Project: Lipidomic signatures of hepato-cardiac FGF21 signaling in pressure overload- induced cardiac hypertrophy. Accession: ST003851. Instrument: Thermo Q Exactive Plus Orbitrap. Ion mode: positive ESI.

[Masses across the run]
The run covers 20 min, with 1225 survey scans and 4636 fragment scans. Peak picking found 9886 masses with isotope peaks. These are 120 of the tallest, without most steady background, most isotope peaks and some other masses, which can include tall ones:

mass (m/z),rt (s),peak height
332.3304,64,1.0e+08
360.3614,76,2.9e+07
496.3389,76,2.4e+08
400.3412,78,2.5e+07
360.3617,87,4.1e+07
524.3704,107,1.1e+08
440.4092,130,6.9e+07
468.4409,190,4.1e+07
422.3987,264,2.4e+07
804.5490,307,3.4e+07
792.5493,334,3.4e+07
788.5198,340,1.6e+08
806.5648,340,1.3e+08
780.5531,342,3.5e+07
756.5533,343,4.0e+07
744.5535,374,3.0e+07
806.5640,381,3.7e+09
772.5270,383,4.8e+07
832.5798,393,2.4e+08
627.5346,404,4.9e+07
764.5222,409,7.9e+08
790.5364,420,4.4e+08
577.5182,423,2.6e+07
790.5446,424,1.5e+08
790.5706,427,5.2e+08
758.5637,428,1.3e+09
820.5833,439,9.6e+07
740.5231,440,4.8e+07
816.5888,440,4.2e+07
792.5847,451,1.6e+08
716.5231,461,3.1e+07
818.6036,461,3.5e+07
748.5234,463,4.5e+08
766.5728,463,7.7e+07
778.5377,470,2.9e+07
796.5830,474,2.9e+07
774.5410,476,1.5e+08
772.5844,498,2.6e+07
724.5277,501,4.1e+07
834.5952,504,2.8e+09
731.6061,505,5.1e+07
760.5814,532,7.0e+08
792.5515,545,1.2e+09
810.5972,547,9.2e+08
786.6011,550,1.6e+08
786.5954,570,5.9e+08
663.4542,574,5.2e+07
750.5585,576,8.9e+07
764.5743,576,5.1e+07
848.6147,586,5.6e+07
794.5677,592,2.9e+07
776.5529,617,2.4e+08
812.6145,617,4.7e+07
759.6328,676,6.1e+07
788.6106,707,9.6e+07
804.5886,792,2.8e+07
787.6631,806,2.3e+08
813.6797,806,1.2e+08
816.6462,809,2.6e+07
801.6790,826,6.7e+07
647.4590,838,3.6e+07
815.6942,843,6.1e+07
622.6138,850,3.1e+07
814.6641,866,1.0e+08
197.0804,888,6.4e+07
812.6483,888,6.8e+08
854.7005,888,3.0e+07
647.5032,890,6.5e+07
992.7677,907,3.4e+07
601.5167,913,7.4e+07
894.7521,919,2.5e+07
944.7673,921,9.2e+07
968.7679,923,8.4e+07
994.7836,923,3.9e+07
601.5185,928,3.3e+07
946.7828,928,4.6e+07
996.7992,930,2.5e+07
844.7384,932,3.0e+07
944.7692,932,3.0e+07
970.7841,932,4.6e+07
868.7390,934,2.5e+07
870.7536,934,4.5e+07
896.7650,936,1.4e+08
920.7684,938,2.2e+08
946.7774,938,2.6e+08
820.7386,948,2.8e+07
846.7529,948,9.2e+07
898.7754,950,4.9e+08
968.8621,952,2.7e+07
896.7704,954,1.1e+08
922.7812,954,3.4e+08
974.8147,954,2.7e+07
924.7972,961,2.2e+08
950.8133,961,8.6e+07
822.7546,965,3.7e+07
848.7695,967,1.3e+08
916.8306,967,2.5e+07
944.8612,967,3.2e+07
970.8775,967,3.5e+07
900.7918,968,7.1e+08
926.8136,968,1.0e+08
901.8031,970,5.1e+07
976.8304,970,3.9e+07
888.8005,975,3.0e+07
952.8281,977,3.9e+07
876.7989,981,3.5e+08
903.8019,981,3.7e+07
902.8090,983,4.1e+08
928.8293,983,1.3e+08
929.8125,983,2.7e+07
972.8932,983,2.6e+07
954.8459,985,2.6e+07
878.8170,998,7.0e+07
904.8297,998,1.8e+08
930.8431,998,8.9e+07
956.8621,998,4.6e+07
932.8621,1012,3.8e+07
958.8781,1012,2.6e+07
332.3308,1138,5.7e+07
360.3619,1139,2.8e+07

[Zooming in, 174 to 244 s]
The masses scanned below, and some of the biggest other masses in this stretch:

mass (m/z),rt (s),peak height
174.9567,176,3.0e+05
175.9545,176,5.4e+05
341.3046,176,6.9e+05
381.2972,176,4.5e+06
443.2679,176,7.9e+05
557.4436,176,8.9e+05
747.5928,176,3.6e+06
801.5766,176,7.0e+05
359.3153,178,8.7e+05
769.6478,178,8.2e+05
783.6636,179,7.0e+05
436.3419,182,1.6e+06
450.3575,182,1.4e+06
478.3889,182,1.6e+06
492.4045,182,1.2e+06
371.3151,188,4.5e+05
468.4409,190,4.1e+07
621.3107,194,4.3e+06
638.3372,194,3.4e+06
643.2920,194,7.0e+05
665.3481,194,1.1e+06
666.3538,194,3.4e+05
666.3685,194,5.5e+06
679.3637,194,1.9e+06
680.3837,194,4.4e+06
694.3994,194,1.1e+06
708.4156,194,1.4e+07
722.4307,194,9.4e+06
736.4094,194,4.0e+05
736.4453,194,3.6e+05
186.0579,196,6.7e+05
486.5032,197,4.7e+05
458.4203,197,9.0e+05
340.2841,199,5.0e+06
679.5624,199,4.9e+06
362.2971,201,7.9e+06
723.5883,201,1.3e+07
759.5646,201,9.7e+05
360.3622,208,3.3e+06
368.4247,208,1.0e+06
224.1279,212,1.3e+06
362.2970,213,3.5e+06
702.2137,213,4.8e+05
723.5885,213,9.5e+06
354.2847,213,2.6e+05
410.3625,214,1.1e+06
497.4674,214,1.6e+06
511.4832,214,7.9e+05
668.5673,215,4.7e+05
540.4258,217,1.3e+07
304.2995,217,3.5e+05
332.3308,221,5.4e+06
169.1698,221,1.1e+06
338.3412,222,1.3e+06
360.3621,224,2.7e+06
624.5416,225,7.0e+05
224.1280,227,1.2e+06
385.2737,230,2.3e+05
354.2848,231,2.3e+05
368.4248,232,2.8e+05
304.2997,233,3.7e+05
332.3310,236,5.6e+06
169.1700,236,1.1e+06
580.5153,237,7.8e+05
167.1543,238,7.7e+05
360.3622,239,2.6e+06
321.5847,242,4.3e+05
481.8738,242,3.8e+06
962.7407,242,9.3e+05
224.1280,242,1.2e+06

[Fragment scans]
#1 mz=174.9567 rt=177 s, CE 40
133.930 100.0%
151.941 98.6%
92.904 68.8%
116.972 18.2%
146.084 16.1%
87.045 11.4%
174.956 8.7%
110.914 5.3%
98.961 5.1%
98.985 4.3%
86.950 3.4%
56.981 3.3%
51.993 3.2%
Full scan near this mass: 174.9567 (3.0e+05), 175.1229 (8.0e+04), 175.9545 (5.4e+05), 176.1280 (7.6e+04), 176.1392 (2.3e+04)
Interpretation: Reads as inorganic or metal-containing ion.

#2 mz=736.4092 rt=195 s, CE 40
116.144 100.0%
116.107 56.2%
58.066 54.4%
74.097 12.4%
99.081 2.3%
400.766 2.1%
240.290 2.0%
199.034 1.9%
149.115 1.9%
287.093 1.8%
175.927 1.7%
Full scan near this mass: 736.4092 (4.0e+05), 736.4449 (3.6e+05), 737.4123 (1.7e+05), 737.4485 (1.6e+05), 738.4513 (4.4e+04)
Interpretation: Low-mass fragments fit 116.144 C7H18N+, 74.097 C4H12N+, 58.066 C3H8N+. Tentative formulas, best first: C35H62NO15+ 0.51. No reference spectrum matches.

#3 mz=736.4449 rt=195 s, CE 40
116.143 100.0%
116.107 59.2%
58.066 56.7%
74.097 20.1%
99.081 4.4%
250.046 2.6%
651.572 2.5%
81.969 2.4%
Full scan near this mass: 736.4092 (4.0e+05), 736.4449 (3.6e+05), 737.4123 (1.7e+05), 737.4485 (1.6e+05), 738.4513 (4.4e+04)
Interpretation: Low-mass fragments fit 116.143 C7H18N+, 74.097 C4H12N+, 58.066 C3H8N+. Tentative formulas, best first: C36H66NO14+ 0.25. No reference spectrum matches. The spectrum may be mixed.

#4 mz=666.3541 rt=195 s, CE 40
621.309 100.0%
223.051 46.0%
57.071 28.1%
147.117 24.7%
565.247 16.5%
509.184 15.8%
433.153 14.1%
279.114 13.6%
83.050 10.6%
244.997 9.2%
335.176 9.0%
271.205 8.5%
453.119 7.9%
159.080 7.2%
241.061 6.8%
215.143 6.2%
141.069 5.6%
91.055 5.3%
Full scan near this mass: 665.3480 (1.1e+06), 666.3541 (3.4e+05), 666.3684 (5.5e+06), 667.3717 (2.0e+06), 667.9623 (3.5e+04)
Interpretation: Low-mass fragments fit 147.117 C11H15+, 91.055 C7H7+, 83.050 C5H7O+, 57.071 C4H9+. No formula scored well. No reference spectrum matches. The spectrum may be mixed.

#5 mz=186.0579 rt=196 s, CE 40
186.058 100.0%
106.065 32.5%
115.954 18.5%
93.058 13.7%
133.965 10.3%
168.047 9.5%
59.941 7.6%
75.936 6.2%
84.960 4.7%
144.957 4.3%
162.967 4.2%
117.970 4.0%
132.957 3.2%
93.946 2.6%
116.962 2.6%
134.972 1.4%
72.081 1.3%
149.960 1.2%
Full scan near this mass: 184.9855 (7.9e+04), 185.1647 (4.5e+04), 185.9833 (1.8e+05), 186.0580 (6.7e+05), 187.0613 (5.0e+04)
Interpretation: Tentative composition C8H12NO2S+. This spectrum alone may not be enough to confirm it.

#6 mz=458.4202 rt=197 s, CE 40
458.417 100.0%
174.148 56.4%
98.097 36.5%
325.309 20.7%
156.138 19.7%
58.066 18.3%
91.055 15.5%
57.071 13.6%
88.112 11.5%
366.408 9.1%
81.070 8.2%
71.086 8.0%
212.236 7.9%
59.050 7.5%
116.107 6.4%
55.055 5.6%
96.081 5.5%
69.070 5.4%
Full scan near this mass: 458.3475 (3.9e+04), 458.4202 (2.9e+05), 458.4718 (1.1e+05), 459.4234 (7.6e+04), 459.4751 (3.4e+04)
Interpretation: Low-mass fragments fit 98.097 C6H12N+, 96.081 C6H10N+, 91.055 C7H7+, 88.112 C5H14N+, 81.070 C6H9+, 71.086 C5H11+, 69.070 C5H9+, 59.050 C3H7O+, 58.066 C3H8N+, 57.071 C4H9+, 55.055 C4H7+. Often a marker: 91.055 (benzyl or tropylium); isomers are possible. No formula scored well. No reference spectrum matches.

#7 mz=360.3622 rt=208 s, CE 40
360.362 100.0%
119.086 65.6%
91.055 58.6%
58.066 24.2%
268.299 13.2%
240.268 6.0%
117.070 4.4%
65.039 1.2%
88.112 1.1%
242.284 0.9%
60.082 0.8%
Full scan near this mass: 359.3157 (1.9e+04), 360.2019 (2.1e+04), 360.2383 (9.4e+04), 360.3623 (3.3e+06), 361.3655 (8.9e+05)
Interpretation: Ion C25H46N+, likely [M]+ of C25H46N; structure open.
Possible structures for C25H46N [M]+ (probability):
  (4-ethylphenyl)methyl-dimethyl-tetradecylazanium, CCCCCCCCCCCCCC[N+](C)(C)Cc1ccc(CC)cc1 0.49
  Cetalkonium, CCCCCCCCCCCCCCCC[N+](C)(C)Cc1ccccc1 0.13
  none of these 0.38
Fragment ions:
  m/z 58.066 C3H8N+
  m/z 91.055 C7H7+
  m/z 117.070 C9H9+
  m/z 119.086 C9H11+
  m/z 240.268 C16H34N+
  m/z 268.299 C18H38N+
  m/z 360.362 precursor

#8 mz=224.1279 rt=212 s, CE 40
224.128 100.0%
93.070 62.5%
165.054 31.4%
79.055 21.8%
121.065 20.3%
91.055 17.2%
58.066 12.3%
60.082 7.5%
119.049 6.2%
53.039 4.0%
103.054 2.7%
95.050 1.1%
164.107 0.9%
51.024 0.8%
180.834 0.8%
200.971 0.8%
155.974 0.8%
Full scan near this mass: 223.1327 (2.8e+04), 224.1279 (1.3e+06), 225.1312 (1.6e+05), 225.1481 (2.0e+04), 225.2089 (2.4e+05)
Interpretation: The ion is C12H18NO3+.
Possible structures for C12H18NO3 [M]+ (probability):
  tyrosine betaine, C[N+](C)(C)C(Cc1ccc(O)cc1)C(=O)O 0.10
  C[N+](C)(C)CC(OC(=O)O)c1ccccc1 (in silico) 0.05
  none of these 0.85
Fragment ions:
  m/z 53.039 C4H5+
  m/z 58.066 C3H8N+
  m/z 60.082 C3H10N+
  m/z 79.055 C6H7+
  m/z 91.055 C7H7+
  m/z 93.070 C7H9+
  m/z 103.054 C8H7+
  m/z 119.049 C8H7O+
  m/z 121.065 C8H9O+
  m/z 165.054 C9H9O3+
  m/z 224.128 precursor

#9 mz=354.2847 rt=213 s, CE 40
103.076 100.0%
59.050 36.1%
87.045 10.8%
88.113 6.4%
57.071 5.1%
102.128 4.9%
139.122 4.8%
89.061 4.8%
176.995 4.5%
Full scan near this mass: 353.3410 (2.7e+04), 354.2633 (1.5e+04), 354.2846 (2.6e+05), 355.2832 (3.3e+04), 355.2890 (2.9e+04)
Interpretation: Ion C17H40NO6+, likely [M+NH4]+ of C17H36O6; structure open.
Possible structures for C17H36O6 [M+NH4]+ (probability):
  CCCCOCCOCCOCOCCOCCOCCCC 0.28
  none of these 0.72
Fragment ions:
  m/z 57.071 C4H9+
  m/z 59.050 C3H7O+
  m/z 87.045 C4H7O2+
  m/z 89.061 C4H9O2+
  m/z 103.076 C5H11O2+

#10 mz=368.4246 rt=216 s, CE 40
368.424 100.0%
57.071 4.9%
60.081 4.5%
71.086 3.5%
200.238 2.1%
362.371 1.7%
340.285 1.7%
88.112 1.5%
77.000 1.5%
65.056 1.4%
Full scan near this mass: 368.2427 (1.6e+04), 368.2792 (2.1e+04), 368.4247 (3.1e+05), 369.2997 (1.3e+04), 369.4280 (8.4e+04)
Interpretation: The ion is C25H54N+.
Fragment ions:
  m/z 57.071 C4H9+
  m/z 60.081 C3H10N+
  m/z 71.086 C5H11+
  m/z 88.112 C5H14N+
  m/z 200.238 C13H30N+
  m/z 368.424 precursor

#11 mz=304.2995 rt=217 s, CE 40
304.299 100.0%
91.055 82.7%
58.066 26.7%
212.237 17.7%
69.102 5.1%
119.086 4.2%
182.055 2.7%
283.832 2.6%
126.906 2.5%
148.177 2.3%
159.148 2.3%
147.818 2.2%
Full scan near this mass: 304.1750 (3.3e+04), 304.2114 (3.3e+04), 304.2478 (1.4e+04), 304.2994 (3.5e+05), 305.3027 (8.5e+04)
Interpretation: Benzododecinium, CCCCCCCCCCCC[N+](C)(C)Cc1ccccc1 or a close isomer (C21H38N, [M]+).
Fragment ions:
  m/z 58.066 C3H8N+
  m/z 91.055 C7H7+
  m/z 119.086 C9H11+
  m/z 212.237 C14H30N+
  m/z 304.299 precursor

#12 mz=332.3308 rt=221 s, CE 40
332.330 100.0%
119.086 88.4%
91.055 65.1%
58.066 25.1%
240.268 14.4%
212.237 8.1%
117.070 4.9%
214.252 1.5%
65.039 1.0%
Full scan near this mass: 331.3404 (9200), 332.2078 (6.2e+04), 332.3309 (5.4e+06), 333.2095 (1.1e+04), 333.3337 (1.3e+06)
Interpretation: Tentative composition C23H42N+.
Possible structures for C23H42N [M]+ (probability):
  dodecyl-[(4-ethylphenyl)methyl]-dimethylazanium, CCCCCCCCCCCC[N+](C)(C)Cc1ccc(CC)cc1 0.27
  Benzyl-dimethyl-tetradecylammonium, CCCCCCCCCCCCCC[N+](C)(C)Cc1ccccc1 0.08
  dodecyl-dimethyl-(1-phenylpropan-2-yl)azanium, CCCCCCCCCCCC[N+](C)(C)C(C)Cc1ccccc1 0.06
  none of these 0.59
Fragment ions:
  m/z 58.066 C3H8N+
  m/z 91.055 C7H7+
  m/z 117.070 C9H9+
  m/z 119.086 C9H11+
  m/z 212.237 C14H30N+
  m/z 240.268 C16H34N+
  m/z 332.330 precursor

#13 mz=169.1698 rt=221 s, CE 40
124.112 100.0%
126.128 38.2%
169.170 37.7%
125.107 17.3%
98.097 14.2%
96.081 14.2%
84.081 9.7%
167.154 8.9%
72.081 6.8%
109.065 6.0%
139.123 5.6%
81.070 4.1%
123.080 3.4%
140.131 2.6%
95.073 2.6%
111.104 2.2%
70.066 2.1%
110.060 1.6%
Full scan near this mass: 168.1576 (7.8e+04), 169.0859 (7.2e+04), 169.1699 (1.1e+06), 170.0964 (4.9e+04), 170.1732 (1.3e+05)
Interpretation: Ion C10H21N2+, likely [M+H]+ of C10H20N2; structure open.
Fragment ions:
  m/z 72.081 C4H10N+
  m/z 81.070 C6H9+
  m/z 84.081 C5H10N+
  m/z 96.081 C6H10N+
  m/z 98.097 C6H12N+
  m/z 124.112 C8H14N+
  m/z 125.107 C7H13N2+
  m/z 126.128 C8H16N+
  m/z 139.123 C8H15N2+
  m/z 169.170 precursor

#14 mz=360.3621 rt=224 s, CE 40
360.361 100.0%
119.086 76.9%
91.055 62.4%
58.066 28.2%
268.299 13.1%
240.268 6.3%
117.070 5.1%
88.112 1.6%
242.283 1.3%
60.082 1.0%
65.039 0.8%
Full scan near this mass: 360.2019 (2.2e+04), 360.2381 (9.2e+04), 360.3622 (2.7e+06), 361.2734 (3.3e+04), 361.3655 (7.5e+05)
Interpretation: Ion C25H46N+, likely [M]+ of C25H46N; structure open. Likely class: Benzene and substituted derivatives.
Possible structures for C25H46N [M]+ (probability):
  (4-ethylphenyl)methyl-dimethyl-tetradecylazanium, CCCCCCCCCCCCCC[N+](C)(C)Cc1ccc(CC)cc1 0.49
  Cetalkonium, CCCCCCCCCCCCCCCC[N+](C)(C)Cc1ccccc1 0.13
  none of these 0.38
Fragment ions:
  m/z 58.066 C3H8N+
  m/z 91.055 C7H7+
  m/z 117.070 C9H9+
  m/z 119.086 C9H11+
  m/z 240.268 C16H34N+
  m/z 268.299 C18H38N+
  m/z 360.361 precursor

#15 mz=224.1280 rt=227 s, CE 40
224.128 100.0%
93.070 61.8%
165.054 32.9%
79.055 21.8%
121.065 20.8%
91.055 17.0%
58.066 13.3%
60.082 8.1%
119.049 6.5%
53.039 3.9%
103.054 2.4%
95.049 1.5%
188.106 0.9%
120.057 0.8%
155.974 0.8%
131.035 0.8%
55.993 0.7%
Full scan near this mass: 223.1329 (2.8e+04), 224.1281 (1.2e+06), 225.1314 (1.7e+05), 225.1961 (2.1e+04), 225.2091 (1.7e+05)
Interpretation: The ion is C12H18NO3+.
Possible structures for C12H18NO3 [M]+ (probability):
  tyrosine betaine, C[N+](C)(C)C(Cc1ccc(O)cc1)C(=O)O 0.10
  C[N+](C)(C)CC(OC(=O)O)c1ccccc1 (in silico) 0.05
  none of these 0.85
Fragment ions:
  m/z 53.039 C4H5+
  m/z 58.066 C3H8N+
  m/z 60.082 C3H10N+
  m/z 79.055 C6H7+
  m/z 91.055 C7H7+
  m/z 93.070 C7H9+
  m/z 119.049 C8H7O+
  m/z 121.065 C8H9O+
  m/z 165.054 C9H9O3+
  m/z 224.128 precursor

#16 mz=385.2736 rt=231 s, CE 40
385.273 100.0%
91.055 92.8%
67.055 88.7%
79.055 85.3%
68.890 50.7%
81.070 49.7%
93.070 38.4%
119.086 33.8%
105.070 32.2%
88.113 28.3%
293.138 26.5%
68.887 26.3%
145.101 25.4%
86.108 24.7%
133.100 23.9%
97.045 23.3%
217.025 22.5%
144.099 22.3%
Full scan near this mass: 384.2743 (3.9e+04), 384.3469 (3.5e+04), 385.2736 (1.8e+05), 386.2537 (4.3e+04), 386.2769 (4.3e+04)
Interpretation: Tentative composition C25H37O3+.
Fragment ions:
  m/z 67.055 C5H7+
  m/z 79.055 C6H7+
  m/z 81.070 C6H9+
  m/z 91.055 C7H7+
  m/z 93.070 C7H9+
  m/z 105.070 C8H9+
  m/z 119.086 C9H11+
  m/z 145.101 C11H13+
  m/z 385.273 precursor

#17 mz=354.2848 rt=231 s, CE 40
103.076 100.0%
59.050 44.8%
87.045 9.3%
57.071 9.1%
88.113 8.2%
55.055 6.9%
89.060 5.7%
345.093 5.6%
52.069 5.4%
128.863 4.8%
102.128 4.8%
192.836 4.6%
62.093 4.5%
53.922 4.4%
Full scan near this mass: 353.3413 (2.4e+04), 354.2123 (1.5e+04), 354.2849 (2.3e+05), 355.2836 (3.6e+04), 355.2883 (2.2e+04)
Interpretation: Ion C17H40NO6+, likely [M+NH4]+ of C17H36O6; structure open.
Possible structures for C17H36O6 [M+NH4]+ (probability):
  CCCCOCCOCCOCOCCOCCOCCCC 0.28
  none of these 0.72
Fragment ions:
  m/z 55.055 C4H7+
  m/z 57.071 C4H9+
  m/z 59.050 C3H7O+
  m/z 87.045 C4H7O2+
  m/z 89.060 C4H9O2+
  m/z 103.076 C5H11O2+

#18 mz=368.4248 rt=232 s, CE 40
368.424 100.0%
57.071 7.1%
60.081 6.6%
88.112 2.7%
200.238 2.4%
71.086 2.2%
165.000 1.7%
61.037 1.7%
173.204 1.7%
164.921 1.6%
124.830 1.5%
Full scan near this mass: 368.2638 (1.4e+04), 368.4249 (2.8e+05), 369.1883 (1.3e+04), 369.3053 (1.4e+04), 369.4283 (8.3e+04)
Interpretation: The ion is C25H54N+.
Fragment ions:
  m/z 57.071 C4H9+
  m/z 60.081 C3H10N+
  m/z 71.086 C5H11+
  m/z 88.112 C5H14N+
  m/z 200.238 C13H30N+
  m/z 368.424 precursor

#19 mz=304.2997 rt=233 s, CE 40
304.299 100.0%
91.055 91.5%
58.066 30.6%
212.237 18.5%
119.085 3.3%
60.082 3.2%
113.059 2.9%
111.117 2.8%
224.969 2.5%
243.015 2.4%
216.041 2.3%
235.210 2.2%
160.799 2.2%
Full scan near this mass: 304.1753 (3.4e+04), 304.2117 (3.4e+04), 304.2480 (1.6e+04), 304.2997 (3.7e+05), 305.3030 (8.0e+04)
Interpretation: Benzododecinium, CCCCCCCCCCCC[N+](C)(C)Cc1ccccc1 or a close isomer (C21H38N, [M]+). Likely class: Benzene and substituted derivatives.
Fragment ions:
  m/z 58.066 C3H8N+
  m/z 91.055 C7H7+
  m/z 212.237 C14H30N+
  m/z 304.299 precursor

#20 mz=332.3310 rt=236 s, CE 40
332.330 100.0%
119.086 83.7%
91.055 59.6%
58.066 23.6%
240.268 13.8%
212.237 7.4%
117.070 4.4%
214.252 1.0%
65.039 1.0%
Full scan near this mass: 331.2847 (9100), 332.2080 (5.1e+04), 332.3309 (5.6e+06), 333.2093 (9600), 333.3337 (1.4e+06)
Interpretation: Tentative composition C23H42N+.
Possible structures for C23H42N [M]+ (probability):
  dodecyl-[(4-ethylphenyl)methyl]-dimethylazanium, CCCCCCCCCCCC[N+](C)(C)Cc1ccc(CC)cc1 0.27
  Benzyl-dimethyl-tetradecylammonium, CCCCCCCCCCCCCC[N+](C)(C)Cc1ccccc1 0.08
  dodecyl-dimethyl-(1-phenylpropan-2-yl)azanium, CCCCCCCCCCCC[N+](C)(C)C(C)Cc1ccccc1 0.06
  none of these 0.59
Fragment ions:
  m/z 58.066 C3H8N+
  m/z 91.055 C7H7+
  m/z 117.070 C9H9+
  m/z 119.086 C9H11+
  m/z 212.237 C14H30N+
  m/z 240.268 C16H34N+
  m/z 332.330 precursor

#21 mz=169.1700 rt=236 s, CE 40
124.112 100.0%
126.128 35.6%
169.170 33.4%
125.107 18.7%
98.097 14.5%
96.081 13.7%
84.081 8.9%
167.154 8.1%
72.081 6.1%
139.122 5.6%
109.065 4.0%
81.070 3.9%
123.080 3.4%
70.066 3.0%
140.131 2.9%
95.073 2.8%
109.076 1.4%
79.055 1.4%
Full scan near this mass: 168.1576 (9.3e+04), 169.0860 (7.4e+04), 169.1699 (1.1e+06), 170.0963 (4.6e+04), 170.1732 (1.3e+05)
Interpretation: Ion C10H21N2+, likely [M+H]+ of C10H20N2; structure open.
Fragment ions:
  m/z 72.081 C4H10N+
  m/z 84.081 C5H10N+
  m/z 96.081 C6H10N+
  m/z 98.097 C6H12N+
  m/z 124.112 C8H14N+
  m/z 125.107 C7H13N2+
  m/z 126.128 C8H16N+
  m/z 139.122 C8H15N2+
  m/z 169.170 precursor

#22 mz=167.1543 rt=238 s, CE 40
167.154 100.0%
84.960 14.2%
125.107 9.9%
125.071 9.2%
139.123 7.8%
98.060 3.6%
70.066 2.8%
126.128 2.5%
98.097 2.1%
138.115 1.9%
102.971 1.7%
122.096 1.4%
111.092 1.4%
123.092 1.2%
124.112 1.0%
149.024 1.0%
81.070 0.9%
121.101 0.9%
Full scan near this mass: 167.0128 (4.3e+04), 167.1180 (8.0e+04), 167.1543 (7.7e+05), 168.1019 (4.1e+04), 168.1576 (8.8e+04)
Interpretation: The ion is C10H19N2+.

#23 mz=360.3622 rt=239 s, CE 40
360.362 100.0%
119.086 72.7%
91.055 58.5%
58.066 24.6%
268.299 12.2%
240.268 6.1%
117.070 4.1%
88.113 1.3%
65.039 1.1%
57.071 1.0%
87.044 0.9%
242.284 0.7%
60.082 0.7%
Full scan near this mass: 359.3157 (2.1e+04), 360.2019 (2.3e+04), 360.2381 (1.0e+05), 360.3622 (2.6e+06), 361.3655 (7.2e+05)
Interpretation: The ion is C25H46N+.
Fragment ions:
  m/z 58.066 C3H8N+
  m/z 91.055 C7H7+
  m/z 117.070 C9H9+
  m/z 119.086 C9H11+
  m/z 240.268 C16H34N+
  m/z 268.299 C18H38N+
  m/z 360.362 precursor

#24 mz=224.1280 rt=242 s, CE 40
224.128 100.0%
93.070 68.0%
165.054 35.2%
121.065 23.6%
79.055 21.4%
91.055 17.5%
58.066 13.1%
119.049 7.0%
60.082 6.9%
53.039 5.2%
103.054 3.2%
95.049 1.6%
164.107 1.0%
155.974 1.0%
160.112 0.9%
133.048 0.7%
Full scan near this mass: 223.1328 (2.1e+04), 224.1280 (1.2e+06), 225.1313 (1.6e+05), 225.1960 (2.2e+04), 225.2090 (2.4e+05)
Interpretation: The ion is C12H18NO3+.
Possible structures for C12H18NO3 [M]+ (probability):
  tyrosine betaine, C[N+](C)(C)C(Cc1ccc(O)cc1)C(=O)O 0.10
  C[N+](C)(C)CC(OC(=O)O)c1ccccc1 (in silico) 0.05
  none of these 0.85
Fragment ions:
  m/z 53.039 C4H5+
  m/z 58.066 C3H8N+
  m/z 60.082 C3H10N+
  m/z 79.055 C6H7+
  m/z 91.055 C7H7+
  m/z 93.070 C7H9+
  m/z 103.054 C8H7+
  m/z 119.049 C8H7O+
  m/z 121.065 C8H9O+
  m/z 165.054 C9H9O3+
  m/z 224.128 precursor

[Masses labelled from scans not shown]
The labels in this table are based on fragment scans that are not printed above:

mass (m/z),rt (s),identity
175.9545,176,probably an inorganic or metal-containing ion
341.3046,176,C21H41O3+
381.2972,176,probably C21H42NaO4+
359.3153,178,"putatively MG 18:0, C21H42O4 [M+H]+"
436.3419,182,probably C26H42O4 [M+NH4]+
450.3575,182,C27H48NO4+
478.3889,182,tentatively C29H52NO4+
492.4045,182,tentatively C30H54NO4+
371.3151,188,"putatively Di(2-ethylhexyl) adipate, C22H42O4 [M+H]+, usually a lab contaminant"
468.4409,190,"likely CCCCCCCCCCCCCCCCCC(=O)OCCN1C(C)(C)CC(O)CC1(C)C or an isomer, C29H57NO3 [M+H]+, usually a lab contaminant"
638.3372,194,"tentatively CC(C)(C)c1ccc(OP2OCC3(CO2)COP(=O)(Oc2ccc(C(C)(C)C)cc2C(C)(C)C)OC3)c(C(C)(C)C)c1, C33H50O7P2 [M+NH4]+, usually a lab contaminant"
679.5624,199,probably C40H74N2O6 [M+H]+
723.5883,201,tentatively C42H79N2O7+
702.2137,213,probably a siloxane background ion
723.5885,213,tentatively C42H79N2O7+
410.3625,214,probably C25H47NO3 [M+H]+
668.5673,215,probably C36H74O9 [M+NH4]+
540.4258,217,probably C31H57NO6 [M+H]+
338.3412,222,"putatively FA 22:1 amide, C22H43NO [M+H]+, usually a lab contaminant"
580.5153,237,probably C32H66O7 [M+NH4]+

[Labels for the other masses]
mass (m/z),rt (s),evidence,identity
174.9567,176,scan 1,probably an inorganic or metal-containing ion
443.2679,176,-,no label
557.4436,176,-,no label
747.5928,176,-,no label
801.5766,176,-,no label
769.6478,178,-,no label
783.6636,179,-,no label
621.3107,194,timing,"probably [M+H]+ of the molecule that gives 638.3372 (C33H50O7P2), usually a lab contaminant"
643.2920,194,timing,"probably [M+Na]+ of the molecule that gives 638.3372 (C33H50O7P2), usually a lab contaminant"
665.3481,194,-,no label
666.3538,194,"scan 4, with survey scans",probably an isotope peak of 665.3481
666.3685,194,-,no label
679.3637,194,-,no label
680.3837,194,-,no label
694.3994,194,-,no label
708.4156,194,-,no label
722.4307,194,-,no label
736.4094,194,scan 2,no label
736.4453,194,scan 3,no label
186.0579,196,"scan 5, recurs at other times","tentatively C8H12NO2S+ (perhaps background, or a peak's tail)"
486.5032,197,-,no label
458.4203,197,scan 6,no label
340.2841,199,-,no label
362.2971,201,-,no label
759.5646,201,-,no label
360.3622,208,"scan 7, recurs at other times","probably C25H46N [M]+ (perhaps background, or a peak's tail)"
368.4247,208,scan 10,C25H54N+
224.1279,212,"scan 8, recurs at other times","C12H18NO3+ (perhaps background, or a peak's tail)"
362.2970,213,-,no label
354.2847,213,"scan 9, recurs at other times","probably C17H36O6 [M+NH4]+ (perhaps background, or a peak's tail)"
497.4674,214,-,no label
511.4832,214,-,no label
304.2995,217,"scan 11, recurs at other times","Benzododecinium or an isomer, C21H38N [M]+, usually a lab contaminant (perhaps background, or a peak's tail)"
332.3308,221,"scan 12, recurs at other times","tentatively C23H42N+ (perhaps background, or a peak's tail)"
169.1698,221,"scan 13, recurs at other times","probably C10H20N2 [M+H]+ (perhaps background, or a peak's tail)"
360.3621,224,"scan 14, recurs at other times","probably C25H46N [M]+ (perhaps background, or a peak's tail)"
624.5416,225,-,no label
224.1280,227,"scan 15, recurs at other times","C12H18NO3+ (perhaps background, or a peak's tail)"
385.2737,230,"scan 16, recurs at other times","tentatively C25H37O3+ (perhaps background, or a peak's tail)"
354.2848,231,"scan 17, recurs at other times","probably C17H36O6 [M+NH4]+ (perhaps background, or a peak's tail)"
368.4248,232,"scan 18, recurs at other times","C25H54N+ (perhaps background, or a peak's tail)"
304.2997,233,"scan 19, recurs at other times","Benzododecinium or an isomer, C21H38N [M]+, usually a lab contaminant (perhaps background, or a peak's tail)"
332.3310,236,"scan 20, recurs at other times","tentatively C23H42N+ (perhaps background, or a peak's tail)"
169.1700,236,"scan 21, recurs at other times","probably C10H20N2 [M+H]+ (perhaps background, or a peak's tail)"
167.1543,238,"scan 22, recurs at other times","probably C10H19N2+ (perhaps background, or a peak's tail)"
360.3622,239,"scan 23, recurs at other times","C25H46N+ (perhaps background, or a peak's tail)"
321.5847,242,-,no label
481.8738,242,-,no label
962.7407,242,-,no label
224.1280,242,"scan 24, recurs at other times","C12H18NO3+ (perhaps background, or a peak's tail)"

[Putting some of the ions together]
- At 194 s, 3 masses probably come from one molecule, tentatively CC(C)(C)c1ccc(OP2OCC3(CO2)COP(=O)(Oc2ccc(C(C)(C)C)cc2C(C)(C)C)OC3)c(C(C)(C)C)c1 (C33H50O7P2), usually a lab contaminant: 638.3372 [M+NH4]+, 621.3107 [M+H]+ and 643.2920 [M+Na]+.